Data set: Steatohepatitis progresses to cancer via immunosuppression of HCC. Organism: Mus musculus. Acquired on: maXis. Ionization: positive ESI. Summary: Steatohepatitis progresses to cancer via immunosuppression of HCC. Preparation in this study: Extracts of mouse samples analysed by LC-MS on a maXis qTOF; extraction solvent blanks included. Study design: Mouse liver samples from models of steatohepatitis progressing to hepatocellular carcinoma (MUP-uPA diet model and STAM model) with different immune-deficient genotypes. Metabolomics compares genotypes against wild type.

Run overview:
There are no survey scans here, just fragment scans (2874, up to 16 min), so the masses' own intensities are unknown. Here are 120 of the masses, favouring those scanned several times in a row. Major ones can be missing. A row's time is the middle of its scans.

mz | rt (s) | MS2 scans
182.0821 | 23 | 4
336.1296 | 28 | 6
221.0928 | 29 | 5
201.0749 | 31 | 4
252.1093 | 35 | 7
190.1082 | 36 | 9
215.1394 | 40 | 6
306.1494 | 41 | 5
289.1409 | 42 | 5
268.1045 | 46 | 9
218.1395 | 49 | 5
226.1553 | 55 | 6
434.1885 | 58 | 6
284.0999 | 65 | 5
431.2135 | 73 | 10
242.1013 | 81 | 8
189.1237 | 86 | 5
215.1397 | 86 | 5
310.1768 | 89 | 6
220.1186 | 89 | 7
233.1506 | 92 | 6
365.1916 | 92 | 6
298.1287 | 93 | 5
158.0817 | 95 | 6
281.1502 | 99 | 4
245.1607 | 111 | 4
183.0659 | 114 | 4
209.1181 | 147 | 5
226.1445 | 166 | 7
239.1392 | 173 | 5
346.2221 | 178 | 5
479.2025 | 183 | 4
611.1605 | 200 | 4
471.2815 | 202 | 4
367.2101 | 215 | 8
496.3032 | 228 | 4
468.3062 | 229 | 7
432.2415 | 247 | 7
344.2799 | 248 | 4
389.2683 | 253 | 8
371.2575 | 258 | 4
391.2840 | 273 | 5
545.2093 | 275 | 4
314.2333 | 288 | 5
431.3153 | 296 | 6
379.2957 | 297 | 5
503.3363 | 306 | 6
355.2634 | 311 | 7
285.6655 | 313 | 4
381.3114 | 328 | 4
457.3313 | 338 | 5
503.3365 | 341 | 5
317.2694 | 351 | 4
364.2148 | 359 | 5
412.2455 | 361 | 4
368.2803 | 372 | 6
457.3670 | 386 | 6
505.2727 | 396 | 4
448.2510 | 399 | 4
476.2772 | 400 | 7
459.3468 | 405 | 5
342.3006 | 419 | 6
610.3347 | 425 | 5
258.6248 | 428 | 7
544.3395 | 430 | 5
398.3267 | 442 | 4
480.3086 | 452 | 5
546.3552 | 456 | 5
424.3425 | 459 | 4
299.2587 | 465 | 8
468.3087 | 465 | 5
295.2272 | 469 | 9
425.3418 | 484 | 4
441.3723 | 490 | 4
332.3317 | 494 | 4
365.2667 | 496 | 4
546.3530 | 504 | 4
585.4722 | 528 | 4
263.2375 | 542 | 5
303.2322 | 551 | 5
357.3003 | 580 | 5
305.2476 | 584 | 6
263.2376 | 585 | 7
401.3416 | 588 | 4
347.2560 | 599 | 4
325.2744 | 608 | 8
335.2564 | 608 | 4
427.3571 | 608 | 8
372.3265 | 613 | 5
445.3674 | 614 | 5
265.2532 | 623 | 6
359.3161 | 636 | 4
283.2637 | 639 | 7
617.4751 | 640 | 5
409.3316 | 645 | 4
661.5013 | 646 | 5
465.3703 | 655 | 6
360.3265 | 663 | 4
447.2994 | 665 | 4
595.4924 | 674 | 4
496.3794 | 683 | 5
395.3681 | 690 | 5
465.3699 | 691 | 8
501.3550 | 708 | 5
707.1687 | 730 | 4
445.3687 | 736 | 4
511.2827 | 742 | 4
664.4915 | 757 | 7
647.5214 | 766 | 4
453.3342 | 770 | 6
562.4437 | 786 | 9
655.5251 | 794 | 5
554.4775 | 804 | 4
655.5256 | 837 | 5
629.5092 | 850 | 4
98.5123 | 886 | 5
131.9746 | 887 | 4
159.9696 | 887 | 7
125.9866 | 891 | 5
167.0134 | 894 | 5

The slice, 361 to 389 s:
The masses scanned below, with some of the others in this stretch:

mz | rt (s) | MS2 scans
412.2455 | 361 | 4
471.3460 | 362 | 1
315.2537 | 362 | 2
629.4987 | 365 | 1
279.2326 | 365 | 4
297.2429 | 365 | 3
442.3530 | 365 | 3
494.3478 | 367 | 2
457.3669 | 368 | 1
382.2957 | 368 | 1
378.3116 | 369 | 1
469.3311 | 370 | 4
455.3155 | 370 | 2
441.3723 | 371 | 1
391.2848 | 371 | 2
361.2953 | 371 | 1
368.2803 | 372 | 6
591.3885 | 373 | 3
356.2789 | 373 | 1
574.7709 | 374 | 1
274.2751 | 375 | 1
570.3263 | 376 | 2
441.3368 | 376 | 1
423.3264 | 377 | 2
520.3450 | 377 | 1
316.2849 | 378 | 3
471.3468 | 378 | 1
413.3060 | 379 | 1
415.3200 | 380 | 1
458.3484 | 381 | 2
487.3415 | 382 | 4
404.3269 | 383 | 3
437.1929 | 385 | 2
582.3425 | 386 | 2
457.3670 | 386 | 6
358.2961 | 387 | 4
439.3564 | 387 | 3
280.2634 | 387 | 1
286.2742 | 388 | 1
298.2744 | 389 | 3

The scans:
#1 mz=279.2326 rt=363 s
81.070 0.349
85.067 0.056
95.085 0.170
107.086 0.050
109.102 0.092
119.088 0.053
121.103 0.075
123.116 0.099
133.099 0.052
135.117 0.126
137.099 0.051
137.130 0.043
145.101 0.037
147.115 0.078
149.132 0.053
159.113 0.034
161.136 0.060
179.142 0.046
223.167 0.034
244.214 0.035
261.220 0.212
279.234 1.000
Probably FA 18:3, C18H30O2, as [M+H]+. Estimated probability 0.77.
Annotated peaks:
  81.070 = C6H9+
  95.085 = C7H11+
  107.086 = C8H11+
  109.102 = C8H13+
  123.116 = C9H15+
  135.117 = C10H15+
  145.101 = C11H13+
  261.220 = C18H29O+ (H2O lost)
  279.234 = precursor

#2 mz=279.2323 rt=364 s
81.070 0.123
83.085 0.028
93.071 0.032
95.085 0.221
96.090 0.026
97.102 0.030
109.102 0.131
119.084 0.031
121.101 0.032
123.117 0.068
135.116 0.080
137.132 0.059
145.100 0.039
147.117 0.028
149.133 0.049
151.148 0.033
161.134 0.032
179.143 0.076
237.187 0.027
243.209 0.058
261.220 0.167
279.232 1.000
The ion is C18H31O2+. Estimated probability 1.00.
Annotated peaks:
  81.070 = C6H9+
  83.085 = C6H11+
  93.071 = C7H9+
  95.085 = C7H11+
  97.102 = C7H13+
  109.102 = C8H13+
  121.101 = C9H13+
  123.117 = C9H15+
  135.116 = C10H15+
  137.132 = C10H17+
  147.117 = C11H15+
  149.133 = C11H17+
  151.148 = C11H19+
  161.134 = C12H17+
  179.143 = C12H19O+
  237.187 = C15H25O2+ (C3H6 lost)
  261.220 = C18H29O+ (H2O lost)
  279.232 = precursor

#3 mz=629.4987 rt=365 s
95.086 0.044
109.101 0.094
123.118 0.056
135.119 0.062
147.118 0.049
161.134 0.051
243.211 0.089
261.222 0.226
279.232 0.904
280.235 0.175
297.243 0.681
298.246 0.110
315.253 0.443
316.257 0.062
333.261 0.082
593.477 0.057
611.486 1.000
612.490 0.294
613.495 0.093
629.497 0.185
The ion is C36H69O8+. Estimated probability 0.93.
Annotated peaks:
  95.086 = C7H11+
  109.101 = C8H13+
  123.118 = C9H15+
  147.118 = C11H15+
  161.134 = C12H17+
  243.211 = C18H27+
  261.222 = C18H29O+
  279.232 = C18H31O2+
  297.243 = C18H33O3+
  315.253 = C18H35O4+
  333.261 = C25H33+
  593.477 = C36H65O6+ (2 H2O lost)
  611.486 = C36H67O7+ (H2O lost)
  629.497 = precursor

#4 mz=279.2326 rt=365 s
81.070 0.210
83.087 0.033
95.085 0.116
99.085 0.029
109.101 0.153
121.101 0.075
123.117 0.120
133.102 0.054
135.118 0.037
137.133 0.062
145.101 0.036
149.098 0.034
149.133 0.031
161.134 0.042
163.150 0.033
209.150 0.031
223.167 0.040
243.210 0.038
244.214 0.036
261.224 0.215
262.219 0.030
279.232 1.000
The ion is C18H31O2+. Estimated probability 1.00. Class: Fatty Acyls.
Annotated peaks:
  81.070 = C6H9+
  95.085 = C7H11+
  109.101 = C8H13+
  121.101 = C9H13+
  123.117 = C9H15+
  133.102 = C10H13+
  135.118 = C10H15+
  137.133 = C10H17+
  145.101 = C11H13+
  149.133 = C11H17+
  163.150 = C12H19+
  243.210 = C18H27+ (2 H2O lost)
  279.232 = precursor

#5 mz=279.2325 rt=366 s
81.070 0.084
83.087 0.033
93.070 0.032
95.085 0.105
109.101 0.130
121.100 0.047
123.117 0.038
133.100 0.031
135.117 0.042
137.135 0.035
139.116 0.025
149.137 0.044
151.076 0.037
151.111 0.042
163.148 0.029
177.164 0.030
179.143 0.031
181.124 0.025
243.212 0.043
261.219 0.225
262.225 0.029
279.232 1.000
The ion is C18H31O2+. Estimated probability 1.00. Class: Fatty Acyls.
Annotated peaks:
  81.070 = C6H9+
  93.070 = C7H9+
  95.085 = C7H11+
  109.101 = C8H13+
  123.117 = C9H15+
  135.117 = C10H15+
  151.076 = C9H11O2+
  151.111 = C10H15O+
  163.148 = C12H19+
  177.164 = C13H21+
  179.143 = C12H19O+
  243.212 = C18H27+ (2 H2O lost)
  279.232 = precursor

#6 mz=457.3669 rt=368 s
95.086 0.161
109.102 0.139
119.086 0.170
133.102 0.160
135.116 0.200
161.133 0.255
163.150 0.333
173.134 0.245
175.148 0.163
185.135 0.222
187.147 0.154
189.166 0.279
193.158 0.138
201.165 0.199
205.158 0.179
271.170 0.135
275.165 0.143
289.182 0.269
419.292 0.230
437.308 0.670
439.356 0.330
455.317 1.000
The ion is C30H49O3+. Estimated probability 0.94.
Annotated peaks:
  95.086 = C7H11+
  109.102 = C8H13+
  119.086 = C9H11+
  133.102 = C10H13+
  135.116 = C10H15+
  161.133 = C12H17+
  173.134 = C13H17+
  175.148 = C13H19+
  187.147 = C14H19+
  193.158 = C13H21O+
  201.165 = C15H21+
  205.158 = C14H21O+
  271.170 = C18H23O2+
  275.165 = C17H23O3+
  289.182 = C18H25O3+
  439.356 = C30H47O2+ (H2O lost)

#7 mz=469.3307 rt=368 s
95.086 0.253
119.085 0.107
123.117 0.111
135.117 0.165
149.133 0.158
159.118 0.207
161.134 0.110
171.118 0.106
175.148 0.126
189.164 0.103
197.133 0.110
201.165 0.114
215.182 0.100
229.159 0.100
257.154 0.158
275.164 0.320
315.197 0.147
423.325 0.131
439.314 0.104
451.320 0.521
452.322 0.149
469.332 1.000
The ion is C30H45O4+. Estimated probability 1.00.
Annotated peaks:
  95.086 = C7H11+
  119.085 = C9H11+
  123.117 = C9H15+
  135.117 = C10H15+
  149.133 = C11H17+
  159.118 = C12H15+
  171.118 = C13H15+
  175.148 = C13H19+
  189.164 = C14H21+
  197.133 = C15H17+
  201.165 = C15H21+
  229.159 = C16H21O+
  257.154 = C17H21O2+
  275.164 = C17H23O3+
  315.197 = C20H27O3+
  423.325 = C29H43O2+ (CH2O2 lost)
  451.320 = C30H43O3+ (H2O lost)
  469.332 = precursor

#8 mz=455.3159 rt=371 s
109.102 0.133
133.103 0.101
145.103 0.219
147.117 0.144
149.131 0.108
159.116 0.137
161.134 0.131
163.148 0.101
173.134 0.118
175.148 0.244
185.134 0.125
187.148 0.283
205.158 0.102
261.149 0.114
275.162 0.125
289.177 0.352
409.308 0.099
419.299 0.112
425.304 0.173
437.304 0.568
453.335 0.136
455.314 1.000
The ion is C29H43O4+.

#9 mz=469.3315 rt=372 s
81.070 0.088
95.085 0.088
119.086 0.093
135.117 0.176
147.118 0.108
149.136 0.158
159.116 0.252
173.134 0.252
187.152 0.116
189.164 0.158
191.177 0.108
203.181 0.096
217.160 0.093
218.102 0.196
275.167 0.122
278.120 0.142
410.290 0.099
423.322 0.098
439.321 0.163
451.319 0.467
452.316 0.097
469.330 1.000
The ion is C30H45O4+.

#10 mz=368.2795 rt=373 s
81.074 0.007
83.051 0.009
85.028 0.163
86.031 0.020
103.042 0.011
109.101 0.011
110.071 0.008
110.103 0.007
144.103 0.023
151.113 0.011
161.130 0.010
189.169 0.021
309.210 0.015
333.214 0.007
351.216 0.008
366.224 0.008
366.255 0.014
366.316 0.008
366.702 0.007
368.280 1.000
The ion is C21H38NO4+. Estimated probability 0.97. Class: Fatty Acyls.
Annotated peaks:
  85.028 = C4H5O2+
  109.101 = C8H13+
  144.103 = C7H14NO2+
  368.280 = precursor

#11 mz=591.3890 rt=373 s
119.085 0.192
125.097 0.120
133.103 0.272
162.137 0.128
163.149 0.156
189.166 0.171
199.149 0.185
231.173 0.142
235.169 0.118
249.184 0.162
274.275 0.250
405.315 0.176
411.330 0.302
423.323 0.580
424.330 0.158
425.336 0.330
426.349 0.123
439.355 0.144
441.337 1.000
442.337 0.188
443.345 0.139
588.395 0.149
The ion is C34H55O8+. A better scan would help confirm this.

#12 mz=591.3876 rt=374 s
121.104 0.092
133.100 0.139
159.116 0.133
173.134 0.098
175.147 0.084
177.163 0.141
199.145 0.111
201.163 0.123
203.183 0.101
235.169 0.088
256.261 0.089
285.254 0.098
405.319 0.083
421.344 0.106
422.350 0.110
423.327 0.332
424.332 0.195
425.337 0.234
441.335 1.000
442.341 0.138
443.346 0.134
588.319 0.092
The ion is C34H55O8+. Estimated probability 0.92.
Annotated peaks:
  159.116 = C12H15+
  173.134 = C13H17+
  201.163 = C15H21+
  235.169 = C15H23O2+
  423.327 = C29H43O2+
  424.332 = C29H44O2+•
  441.335 = C29H45O3+

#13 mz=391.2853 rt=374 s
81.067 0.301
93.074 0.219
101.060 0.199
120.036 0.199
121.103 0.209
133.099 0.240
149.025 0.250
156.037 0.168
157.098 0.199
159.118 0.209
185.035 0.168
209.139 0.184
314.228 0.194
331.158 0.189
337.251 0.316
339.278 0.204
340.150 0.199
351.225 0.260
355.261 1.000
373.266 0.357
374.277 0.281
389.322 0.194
The ion is C24H39O4+. Much of the strong signal is not assigned to this ion.

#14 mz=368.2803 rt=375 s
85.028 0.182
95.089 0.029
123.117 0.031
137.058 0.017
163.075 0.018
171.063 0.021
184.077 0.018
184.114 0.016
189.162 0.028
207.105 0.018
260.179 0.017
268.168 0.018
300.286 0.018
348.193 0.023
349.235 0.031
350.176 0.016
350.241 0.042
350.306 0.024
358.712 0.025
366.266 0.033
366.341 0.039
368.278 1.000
Tentative composition C21H38NO4+.

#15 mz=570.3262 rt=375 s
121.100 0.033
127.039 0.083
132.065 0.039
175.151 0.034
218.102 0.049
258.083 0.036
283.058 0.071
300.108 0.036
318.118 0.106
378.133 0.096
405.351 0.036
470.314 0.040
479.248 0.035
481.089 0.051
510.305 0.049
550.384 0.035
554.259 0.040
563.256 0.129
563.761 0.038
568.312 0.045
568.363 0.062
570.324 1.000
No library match. No formula scored well. Mass differences fit C2H4O2 to 510.305. Small ions: 132.065 C5H10NO3+.

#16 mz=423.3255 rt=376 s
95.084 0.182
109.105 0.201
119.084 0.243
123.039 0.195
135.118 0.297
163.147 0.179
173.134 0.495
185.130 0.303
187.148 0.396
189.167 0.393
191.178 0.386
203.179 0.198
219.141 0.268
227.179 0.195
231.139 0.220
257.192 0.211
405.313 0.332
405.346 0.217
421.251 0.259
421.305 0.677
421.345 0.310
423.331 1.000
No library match. No formula scored well. Small ions: 173.134 C13H17+, 135.118 C10H15+.

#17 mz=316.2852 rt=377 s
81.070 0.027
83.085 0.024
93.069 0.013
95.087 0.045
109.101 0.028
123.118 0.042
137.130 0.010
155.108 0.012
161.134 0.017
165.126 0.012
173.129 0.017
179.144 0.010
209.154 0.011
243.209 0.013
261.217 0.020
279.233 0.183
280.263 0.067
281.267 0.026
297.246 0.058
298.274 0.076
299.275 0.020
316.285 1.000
Ion C18H38NO3+, likely [M+H]+ of C18H37NO3; structure open.

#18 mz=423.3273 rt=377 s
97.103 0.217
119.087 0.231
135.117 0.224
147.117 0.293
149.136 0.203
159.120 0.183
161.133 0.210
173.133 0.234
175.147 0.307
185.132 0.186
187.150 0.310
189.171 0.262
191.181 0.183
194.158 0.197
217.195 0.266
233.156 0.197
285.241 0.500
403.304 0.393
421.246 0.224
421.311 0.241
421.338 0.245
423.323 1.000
The ion is C29H43O2+. A better scan would help confirm this. Much of the strong signal is not assigned to this ion.

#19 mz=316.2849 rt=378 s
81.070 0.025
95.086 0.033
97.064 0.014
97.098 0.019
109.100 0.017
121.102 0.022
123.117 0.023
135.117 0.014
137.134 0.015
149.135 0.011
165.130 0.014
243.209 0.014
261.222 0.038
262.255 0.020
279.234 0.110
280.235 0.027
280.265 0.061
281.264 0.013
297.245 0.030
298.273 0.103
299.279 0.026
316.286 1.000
Ion C18H38NO3+, likely [M+H]+ of C18H37NO3; structure open. Estimated probability 0.80.
Annotated peaks:
  81.070 = C6H9+
  95.086 = C7H11+
  97.064 = C6H9O+
  121.102 = C9H13+
  123.117 = C9H15+
  135.117 = C10H15+
  137.134 = C10H17+
  262.255 = C18H32N+ (3 H2O lost)
  280.265 = C18H34NO+ (2 H2O lost)
  298.273 = C18H36NO2+ (H2O lost)
  316.286 = precursor

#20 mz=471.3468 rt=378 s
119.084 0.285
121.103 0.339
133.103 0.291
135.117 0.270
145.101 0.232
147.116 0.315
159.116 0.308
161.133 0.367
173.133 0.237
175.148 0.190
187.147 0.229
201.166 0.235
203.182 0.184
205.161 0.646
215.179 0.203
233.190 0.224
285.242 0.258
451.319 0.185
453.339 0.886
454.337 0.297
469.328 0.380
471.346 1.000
Ion C30H47O4+, likely [M+H]+ of C30H46O4; structure open. Estimated probability 0.83.
Chance of each structure for C30H46O4 [M+H]+:
  C=C(C)C1CCC2(C(=O)O)CCC3(C)C(CCC4C5(C)CCC(=O)C(C)(C)C5C(O)CC43C)C12, p=18%
  something else, p=82%
Annotated peaks:
  135.117 = C10H15+
  145.101 = C11H13+
  147.116 = C11H15+
  161.133 = C12H17+
  173.133 = C13H17+
  175.148 = C13H19+
  201.166 = C15H21+
  215.179 = C16H23+
  233.190 = C16H25O+
  285.242 = C17H33O3+
  453.339 = C30H45O3+ (H2O lost)
  471.346 = precursor

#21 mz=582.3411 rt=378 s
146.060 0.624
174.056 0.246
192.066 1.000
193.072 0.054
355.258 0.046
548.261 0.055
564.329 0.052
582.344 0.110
Ion C34H48NO7+, likely [M+H]+ of C34H47NO7; structure open. Estimated probability 0.93. Class: Steroids and steroid derivatives.
Chance of each structure for C34H47NO7 [M+H]+:
  CC(CCC(=O)O)C1CCC2C3C(O)CC4CC(OC(=O)CC5C(=O)Nc6ccccc65)CCC4(C)C3CC(O)C12C (in silico), p=17%
  something else, p=83%
Annotated peaks:
  146.060 = C9H8NO+
  174.056 = C10H8NO2+
  192.066 = C10H10NO3+
  582.344 = precursor

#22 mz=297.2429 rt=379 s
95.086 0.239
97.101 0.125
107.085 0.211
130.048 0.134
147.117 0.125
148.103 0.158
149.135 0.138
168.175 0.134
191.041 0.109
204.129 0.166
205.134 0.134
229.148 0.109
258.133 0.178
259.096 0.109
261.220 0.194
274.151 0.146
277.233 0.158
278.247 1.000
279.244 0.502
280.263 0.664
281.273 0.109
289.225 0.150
Tentative composition C18H33O3+. Much of the strong signal is not assigned to this ion.

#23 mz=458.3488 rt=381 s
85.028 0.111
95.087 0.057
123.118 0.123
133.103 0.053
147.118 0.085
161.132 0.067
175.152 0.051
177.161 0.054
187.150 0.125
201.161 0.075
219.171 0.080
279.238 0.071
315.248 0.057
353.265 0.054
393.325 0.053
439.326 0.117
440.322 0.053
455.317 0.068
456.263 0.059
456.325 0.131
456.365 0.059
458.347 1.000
The ion is C25H48NO6+. A better scan would help confirm this.

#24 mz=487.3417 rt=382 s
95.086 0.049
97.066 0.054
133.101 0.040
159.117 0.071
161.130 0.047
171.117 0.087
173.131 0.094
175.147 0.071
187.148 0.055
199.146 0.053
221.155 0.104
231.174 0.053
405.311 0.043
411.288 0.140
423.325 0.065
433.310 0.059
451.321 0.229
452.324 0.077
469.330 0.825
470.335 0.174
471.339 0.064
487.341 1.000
Ion C30H47O5+, likely [M+H]+ of C30H46O5; structure open. Estimated probability 0.85.
Chance of each structure for C30H46O5 [M+H]+:
  Quillaic acid, CC1(C)CCC2(C(=O)O)C(O)CC3(C)C(=CCC4C5(C)CCC(O)C(C)(C=O)C5CCC43C)C2C1, p=17%
  something else, p=83%
Annotated peaks:
  95.086 = C7H11+
  97.066 = C6H9O+
  133.101 = C10H13+
  159.117 = C12H15+
  171.117 = C13H15+
  187.148 = C14H19+
  221.155 = C14H21O2+
  231.174 = C16H23O+
  411.288 = C27H39O3+ (C3H8O2 lost)
  423.325 = C29H43O2+ (CH2O2 + H2O lost)
  433.310 = C30H41O2+ (3 H2O lost)
  451.321 = C30H43O3+ (2 H2O lost)
  469.330 = C30H45O4+ (H2O lost)
  487.341 = precursor

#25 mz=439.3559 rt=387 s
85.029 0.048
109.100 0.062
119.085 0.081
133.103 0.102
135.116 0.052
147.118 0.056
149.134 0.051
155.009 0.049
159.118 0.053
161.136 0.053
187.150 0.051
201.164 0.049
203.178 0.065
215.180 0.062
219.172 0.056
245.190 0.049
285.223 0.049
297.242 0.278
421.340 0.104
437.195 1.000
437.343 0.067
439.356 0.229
Tentative composition C30H47O2+. A better scan would help confirm this. Much of the strong signal is not assigned to this ion.

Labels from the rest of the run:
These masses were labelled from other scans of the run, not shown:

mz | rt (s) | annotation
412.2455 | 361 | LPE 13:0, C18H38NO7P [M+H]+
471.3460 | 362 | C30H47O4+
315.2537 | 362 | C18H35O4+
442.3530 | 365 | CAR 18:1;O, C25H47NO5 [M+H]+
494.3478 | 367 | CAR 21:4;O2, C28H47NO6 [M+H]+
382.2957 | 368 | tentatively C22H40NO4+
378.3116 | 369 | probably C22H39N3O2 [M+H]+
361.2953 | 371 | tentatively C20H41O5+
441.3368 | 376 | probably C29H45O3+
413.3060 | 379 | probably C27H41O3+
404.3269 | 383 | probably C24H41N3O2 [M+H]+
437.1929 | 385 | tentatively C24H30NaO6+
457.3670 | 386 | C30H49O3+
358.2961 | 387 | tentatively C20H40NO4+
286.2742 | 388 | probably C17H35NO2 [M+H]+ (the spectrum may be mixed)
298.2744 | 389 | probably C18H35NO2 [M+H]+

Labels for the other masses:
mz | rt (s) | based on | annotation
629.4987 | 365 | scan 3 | C36H69O8+
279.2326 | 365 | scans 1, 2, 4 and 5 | likely FA 18:3, C18H30O2 [M+H]+
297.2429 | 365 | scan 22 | tentatively C18H33O3+ (the spectrum may be mixed)
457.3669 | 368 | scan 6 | C30H49O3+
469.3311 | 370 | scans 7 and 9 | C30H45O4+
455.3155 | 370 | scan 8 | probably C29H43O4+
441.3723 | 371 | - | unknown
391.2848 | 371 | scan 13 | probably C24H39O4+ (the spectrum may be mixed)
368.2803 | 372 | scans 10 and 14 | C21H38NO4+
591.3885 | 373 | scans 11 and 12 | probably C34H55O8+
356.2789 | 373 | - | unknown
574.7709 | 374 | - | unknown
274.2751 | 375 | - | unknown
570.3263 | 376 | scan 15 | unknown
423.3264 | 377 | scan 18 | probably C29H43O2+ (the spectrum may be mixed)
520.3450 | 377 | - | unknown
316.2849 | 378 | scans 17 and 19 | probably C18H37NO3 [M+H]+
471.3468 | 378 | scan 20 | probably C30H46O4 [M+H]+
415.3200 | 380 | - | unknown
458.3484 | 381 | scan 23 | probably C25H48NO6+
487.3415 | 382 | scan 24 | probably C30H46O5 [M+H]+
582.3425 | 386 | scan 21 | probably C34H47NO7 [M+H]+
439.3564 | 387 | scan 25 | tentatively C30H47O2+ (the spectrum may be mixed)
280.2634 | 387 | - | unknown